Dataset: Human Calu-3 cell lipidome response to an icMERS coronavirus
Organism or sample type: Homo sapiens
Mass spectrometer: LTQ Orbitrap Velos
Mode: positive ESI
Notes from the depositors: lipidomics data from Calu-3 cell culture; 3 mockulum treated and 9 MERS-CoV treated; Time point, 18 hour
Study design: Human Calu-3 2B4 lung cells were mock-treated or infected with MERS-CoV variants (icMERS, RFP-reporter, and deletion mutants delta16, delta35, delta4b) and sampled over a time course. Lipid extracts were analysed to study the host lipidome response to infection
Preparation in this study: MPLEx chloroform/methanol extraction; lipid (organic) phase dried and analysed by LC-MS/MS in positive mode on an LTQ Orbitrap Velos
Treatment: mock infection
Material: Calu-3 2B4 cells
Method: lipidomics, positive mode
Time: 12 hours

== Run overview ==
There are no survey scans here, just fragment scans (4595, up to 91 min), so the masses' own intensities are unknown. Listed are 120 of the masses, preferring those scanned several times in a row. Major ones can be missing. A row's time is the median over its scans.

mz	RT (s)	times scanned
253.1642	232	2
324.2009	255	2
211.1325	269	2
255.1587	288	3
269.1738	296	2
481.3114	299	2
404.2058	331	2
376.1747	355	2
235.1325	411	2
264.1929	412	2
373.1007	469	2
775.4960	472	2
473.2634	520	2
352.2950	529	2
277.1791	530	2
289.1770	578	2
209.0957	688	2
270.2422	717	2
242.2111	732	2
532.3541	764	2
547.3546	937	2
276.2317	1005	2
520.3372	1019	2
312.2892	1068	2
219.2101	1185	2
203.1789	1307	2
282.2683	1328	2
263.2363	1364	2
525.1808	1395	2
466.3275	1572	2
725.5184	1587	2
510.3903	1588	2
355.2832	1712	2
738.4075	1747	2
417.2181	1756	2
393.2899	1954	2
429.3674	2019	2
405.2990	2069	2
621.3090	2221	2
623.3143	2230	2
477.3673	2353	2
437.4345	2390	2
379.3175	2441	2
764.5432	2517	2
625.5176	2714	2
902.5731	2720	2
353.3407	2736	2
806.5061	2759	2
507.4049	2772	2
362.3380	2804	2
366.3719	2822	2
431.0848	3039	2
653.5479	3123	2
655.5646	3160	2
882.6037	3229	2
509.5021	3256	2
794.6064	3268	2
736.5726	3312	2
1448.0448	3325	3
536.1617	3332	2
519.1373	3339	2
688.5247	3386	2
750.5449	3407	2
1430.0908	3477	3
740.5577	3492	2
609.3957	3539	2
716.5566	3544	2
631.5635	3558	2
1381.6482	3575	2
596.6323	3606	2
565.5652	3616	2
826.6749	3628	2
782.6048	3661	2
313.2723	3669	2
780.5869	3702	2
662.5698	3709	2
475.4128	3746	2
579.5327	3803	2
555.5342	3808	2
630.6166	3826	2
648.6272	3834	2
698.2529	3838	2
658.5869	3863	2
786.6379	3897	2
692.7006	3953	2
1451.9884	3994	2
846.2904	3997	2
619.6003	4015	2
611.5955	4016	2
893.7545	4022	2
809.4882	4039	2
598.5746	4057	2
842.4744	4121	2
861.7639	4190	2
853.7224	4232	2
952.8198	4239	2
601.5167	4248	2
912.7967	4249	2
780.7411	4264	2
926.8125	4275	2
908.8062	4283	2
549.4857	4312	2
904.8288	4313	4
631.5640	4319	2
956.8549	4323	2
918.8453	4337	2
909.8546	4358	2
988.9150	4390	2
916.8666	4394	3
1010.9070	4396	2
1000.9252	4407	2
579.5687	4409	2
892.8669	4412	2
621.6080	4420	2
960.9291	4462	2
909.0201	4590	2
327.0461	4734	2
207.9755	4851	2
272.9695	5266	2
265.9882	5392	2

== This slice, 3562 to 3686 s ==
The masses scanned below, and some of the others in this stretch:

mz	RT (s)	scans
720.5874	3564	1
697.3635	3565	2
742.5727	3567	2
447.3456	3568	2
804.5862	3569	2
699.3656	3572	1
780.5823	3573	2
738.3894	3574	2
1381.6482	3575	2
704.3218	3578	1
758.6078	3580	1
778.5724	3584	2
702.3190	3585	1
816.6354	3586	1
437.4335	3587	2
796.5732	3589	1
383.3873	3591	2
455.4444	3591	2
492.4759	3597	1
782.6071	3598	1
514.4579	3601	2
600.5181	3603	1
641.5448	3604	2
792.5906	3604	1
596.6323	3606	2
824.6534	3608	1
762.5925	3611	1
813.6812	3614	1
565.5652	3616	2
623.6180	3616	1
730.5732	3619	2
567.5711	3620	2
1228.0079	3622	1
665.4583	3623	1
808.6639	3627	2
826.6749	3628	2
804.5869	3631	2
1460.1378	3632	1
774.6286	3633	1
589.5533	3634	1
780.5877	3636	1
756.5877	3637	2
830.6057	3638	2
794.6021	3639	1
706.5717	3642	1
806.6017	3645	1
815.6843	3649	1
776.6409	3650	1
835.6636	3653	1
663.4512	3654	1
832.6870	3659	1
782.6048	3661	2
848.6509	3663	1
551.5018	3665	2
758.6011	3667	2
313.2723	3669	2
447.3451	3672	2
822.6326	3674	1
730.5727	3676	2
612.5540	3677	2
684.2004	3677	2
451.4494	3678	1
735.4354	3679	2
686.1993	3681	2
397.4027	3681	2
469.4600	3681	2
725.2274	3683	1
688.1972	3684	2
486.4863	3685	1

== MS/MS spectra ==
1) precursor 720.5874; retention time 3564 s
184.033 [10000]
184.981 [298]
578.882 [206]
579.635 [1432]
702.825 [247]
Best ion formula, uncertain: C40H83NO7P+. A better scan would help confirm this.

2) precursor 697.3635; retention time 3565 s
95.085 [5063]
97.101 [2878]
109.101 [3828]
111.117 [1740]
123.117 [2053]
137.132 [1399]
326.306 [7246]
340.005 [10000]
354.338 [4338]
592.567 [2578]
Fragments with one fitting formula: 123.117 C9H15+, 111.117 C8H15+, 109.101 C8H13+, 97.101 C7H13+, 95.085 C7H11+.

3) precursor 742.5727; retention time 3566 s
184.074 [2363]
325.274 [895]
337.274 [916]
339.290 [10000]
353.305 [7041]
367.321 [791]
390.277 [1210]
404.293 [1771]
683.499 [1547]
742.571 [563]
Peaks explained: 683.499 C39H72O7P+, 404.293 C21H43NO4P+, 390.277 C20H41NO4P+, 353.305 C22H41O3+, 339.290 C21H39O3+, 184.074 C5H15NO4P+. Best ion formula, uncertain: C42H81NO7P+.

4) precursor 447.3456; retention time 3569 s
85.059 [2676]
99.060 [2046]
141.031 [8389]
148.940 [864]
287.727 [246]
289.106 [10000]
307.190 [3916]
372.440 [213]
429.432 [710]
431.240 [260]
Best ion formula, uncertain: C28H47O4+. Some main peaks are unassigned, so the spectrum may be mixed.

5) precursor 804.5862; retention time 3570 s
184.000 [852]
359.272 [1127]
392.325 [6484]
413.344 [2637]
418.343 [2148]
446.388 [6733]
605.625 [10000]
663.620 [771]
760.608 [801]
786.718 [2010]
The ion is C47H83NO7P+. A better scan would help confirm this.

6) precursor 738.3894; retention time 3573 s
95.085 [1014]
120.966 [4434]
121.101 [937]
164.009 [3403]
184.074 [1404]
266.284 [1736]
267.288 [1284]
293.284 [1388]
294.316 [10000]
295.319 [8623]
Fragments with one fitting formula: 121.101 C9H13+, 95.085 C7H11+.

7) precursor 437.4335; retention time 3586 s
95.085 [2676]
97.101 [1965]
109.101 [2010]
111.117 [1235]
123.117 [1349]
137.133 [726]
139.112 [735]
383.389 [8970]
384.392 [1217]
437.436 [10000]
Candidate ion formulas, none certain: C29H57O2+, score 0.84. Assuming C29H57O2+: fragment formulas: 383.389 C25H51O2+, 95.085 C7H11+.

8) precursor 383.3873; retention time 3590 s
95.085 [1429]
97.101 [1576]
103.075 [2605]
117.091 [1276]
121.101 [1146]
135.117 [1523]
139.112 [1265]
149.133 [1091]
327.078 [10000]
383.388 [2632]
Fragment formulas: 135.117 C10H15+, 103.075 C5H11O2+, 97.101 C7H13+. Likely formula C25H50O2 ([M+H]+, ion C25H51O2+). Confidence 0.87. Likely class: Fatty Acyls.
Possible structures for C25H50O2 [M+H]+ (probability): Methyl tetracosanoate, CCCCCCCCCCCCCCCCCCCCCCCC(=O)OC 0.38; other 0.62

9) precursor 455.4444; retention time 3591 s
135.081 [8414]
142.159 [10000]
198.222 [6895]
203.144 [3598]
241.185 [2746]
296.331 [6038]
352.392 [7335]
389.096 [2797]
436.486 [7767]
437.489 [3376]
Best ion formula, uncertain: C29H59O3+. A better scan would help confirm this.

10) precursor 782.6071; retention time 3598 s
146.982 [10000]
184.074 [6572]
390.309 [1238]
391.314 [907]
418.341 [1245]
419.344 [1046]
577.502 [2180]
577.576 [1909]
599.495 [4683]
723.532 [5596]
Best ion formula, uncertain: C45H85NO7P+. A better scan would help confirm this.

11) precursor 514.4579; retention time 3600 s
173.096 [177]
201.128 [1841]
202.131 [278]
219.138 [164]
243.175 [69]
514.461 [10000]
The ion is C32H61NNaO2+. This ion alone may not settle the call.

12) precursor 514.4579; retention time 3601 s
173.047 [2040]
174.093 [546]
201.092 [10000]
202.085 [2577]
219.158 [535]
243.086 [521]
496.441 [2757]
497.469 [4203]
The ion is C32H61NNaO2+. This ion alone may not settle the call.

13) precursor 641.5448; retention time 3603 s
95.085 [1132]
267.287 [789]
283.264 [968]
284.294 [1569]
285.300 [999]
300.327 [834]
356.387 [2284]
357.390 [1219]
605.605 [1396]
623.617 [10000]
The ion is C37H73N2O6+. This ion alone may not settle the call.

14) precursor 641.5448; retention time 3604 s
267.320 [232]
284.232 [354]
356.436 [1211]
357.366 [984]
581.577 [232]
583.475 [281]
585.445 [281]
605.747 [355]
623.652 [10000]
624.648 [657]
The ion is C37H73N2O6+. This ion alone may not settle the call.

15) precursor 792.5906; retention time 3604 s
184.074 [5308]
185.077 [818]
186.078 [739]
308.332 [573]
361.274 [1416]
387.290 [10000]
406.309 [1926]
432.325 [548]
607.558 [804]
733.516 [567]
Assigned ions: 387.290 C25H39O3+, 184.074 C5H15NO4P+. Best ion formula, uncertain: C46H83NO7P+. Confidence 0.80. Likely class: Glycerophospholipids.

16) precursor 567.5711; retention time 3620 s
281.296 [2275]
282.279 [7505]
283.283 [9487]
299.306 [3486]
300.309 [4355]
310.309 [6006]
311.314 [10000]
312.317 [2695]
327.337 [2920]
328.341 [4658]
The ion is C36H73N2O2+. What was isolated is the M+2 isotope of that ion.

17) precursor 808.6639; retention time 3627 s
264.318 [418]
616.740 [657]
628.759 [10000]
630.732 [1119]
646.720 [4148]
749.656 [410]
The ion is C48H90NO8+. A better scan would help confirm this. Some main peaks are unassigned, so the spectrum may be mixed.

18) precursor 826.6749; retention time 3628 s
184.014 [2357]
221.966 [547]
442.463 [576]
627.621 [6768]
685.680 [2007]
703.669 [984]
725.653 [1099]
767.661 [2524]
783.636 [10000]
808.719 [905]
Tentatively the lipid HexCer 42:1;O4 (C48H93NO10, [M+H-H2O]+). A better scan would help confirm this. Confidence 0.66.

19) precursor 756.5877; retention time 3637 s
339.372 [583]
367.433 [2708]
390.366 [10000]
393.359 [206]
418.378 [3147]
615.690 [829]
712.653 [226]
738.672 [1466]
The ion is C43H83NO7P+. A better scan would help confirm this.

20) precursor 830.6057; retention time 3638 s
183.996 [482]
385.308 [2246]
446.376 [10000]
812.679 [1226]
The ion is C49H85NO7P+. Confidence 0.97. Likely class: Glycerophospholipids. A better scan would help confirm this.

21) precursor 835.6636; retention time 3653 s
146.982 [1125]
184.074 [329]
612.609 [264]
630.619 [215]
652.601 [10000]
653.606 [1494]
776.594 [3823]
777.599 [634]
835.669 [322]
Likely formula C47H93N2O6P ([M+Na]+, ion C47H93N2NaO6P+). Confidence 0.96. Likely class: Sphingolipids.

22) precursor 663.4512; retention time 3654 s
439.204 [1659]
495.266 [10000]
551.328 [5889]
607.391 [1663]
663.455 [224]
Fragments: 551.328 C34H48O4P+, 495.266 C30H40O4P+. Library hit: Tris(2,4-di-tert-butylphenyl)phosphate; C42H63O4P; [M+H]+; CC(C)(C)c1ccc(OP(=O)(Oc2ccc(C(C)(C)C)cc2C(C)(C)C)Oc2ccc(C(C)(C)C)cc2C(C)(C)C)c(C(C)(C)C)c1. Regioisomers cannot be ruled out by MS2. Class: Organic acids and derivatives > Organic phosphoric acids and derivatives.

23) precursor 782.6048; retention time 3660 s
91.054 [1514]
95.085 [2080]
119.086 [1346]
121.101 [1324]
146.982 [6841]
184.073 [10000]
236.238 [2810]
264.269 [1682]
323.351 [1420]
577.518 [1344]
Fragments: 264.269 C18H34N+, 236.238 C16H30N+, 184.073 C5H15NO4P+, 95.085 C7H11+. Best ion formula, uncertain: C45H85NO7P+. Confidence 0.84. Likely class: Glycerophospholipids.

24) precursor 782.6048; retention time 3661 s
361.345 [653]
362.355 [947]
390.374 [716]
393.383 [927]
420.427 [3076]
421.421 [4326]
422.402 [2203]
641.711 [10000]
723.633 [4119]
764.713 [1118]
Best ion formula, uncertain: C45H85NO7P+. A better scan would help confirm this. Some main peaks are unassigned, so the spectrum may be mixed.

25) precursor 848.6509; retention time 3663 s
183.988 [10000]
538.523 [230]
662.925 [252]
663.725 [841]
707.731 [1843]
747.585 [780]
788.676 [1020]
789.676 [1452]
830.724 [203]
The ion is C50H91NO7P+. A better scan would help confirm this.

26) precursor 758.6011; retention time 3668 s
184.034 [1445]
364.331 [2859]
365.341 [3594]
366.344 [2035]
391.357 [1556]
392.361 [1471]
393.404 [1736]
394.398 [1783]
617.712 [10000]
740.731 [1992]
Best ion formula, uncertain: C43H85NO7P+. A better scan would help confirm this. Some main peaks are unassigned, so the spectrum may be mixed.

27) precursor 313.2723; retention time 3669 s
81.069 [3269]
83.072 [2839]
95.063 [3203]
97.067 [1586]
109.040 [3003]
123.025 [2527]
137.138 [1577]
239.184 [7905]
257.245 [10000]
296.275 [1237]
Best ion formula, uncertain: C19H37O3+. A better scan would help confirm this.

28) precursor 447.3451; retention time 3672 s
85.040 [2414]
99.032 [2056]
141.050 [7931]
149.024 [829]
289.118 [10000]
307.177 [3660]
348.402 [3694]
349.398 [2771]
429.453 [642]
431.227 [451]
Best ion formula, uncertain: C28H47O4+. A better scan would help confirm this. Some main peaks are unassigned, so the spectrum may be mixed.

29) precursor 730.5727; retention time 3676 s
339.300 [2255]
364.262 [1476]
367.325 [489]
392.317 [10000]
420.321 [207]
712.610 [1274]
The ion is C41H81NO7P+. Confidence 0.94. Likely class: Glycerophospholipids. A better scan would help confirm this.

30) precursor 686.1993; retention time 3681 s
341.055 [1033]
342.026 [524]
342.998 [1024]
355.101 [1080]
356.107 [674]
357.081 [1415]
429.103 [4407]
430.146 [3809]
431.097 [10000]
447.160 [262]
Reads as siloxane background ion. A better scan would help confirm this. Confidence 0.93.

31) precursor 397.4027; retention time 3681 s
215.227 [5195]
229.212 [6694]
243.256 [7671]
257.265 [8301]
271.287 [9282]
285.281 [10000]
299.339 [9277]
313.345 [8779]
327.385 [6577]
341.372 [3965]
Best ion formula, uncertain: C26H53O2+. A better scan would help confirm this. Some main peaks are unassigned, so the spectrum may be mixed.

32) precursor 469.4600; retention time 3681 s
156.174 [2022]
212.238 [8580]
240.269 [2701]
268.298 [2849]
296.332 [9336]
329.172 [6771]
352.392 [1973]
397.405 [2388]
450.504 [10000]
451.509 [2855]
Best ion formula, uncertain: C30H61O3+. A better scan would help confirm this.

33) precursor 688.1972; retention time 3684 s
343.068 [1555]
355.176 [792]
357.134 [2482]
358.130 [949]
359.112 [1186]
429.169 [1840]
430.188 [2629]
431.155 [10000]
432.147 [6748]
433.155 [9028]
Candidate ion formulas, none certain: C29H39NO16P+, score 0.11.

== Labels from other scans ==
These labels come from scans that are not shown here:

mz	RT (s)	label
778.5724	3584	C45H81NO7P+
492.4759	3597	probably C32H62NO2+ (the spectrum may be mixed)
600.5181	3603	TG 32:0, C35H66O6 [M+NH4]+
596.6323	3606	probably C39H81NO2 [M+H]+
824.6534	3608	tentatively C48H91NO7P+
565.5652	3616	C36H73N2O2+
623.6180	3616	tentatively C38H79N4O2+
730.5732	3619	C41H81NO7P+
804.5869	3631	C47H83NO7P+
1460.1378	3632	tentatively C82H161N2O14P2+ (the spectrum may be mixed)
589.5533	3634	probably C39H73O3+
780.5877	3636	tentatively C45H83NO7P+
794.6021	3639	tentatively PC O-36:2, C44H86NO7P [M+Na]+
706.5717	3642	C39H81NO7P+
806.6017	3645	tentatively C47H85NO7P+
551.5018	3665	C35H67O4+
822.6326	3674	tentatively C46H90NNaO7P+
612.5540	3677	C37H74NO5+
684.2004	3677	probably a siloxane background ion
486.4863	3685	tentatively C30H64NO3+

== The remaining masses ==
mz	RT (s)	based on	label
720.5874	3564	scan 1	tentatively C40H83NO7P+
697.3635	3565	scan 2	unknown
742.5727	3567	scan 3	tentatively C42H81NO7P+
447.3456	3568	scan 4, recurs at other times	tentatively C28H47O4+ (the spectrum may be mixed) (perhaps background, or a peak's tail)
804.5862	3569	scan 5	probably C47H83NO7P+
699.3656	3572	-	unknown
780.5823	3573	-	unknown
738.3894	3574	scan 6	unknown
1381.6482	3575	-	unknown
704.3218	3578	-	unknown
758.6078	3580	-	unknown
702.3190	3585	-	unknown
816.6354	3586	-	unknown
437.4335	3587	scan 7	unknown
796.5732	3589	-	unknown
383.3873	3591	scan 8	probably C25H50O2 [M+H]+
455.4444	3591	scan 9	tentatively C29H59O3+
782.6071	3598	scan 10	tentatively C45H85NO7P+
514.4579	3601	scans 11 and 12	probably C32H61NNaO2+
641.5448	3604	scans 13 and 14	probably C37H73N2O6+
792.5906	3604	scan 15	tentatively C46H83NO7P+
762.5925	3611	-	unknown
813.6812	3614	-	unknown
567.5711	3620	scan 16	perhaps an isotope peak of C36H73N2O2+
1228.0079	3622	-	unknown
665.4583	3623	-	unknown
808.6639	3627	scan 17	probably C48H90NO8+ (the spectrum may be mixed)
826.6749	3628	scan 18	tentatively HexCer 42:1;O4, C48H93NO10 [M+H-H2O]+
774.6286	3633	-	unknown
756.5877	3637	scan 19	probably C43H83NO7P+
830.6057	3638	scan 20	probably C49H85NO7P+
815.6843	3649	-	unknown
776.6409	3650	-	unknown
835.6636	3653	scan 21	probably C47H93N2O6P [M+Na]+
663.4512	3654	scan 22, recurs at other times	putatively Tris(2,4-di-tert-butylphenyl)phosphate, C42H63O4P [M+H]+, usually a lab contaminant (perhaps background, or a peak's tail)
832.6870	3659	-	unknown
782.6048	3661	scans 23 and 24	tentatively C45H85NO7P+
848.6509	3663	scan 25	probably C50H91NO7P+
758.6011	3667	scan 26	tentatively C43H85NO7P+ (the spectrum may be mixed)
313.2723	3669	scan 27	tentatively C19H37O3+
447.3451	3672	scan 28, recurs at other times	tentatively C28H47O4+ (the spectrum may be mixed) (perhaps background, or a peak's tail)
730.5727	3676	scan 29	probably C41H81NO7P+
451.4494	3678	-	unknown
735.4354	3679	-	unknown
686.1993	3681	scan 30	probably a siloxane background ion
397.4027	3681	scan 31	tentatively C26H53O2+ (the spectrum may be mixed)
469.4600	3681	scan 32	tentatively C30H61O3+
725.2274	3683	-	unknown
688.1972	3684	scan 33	unknown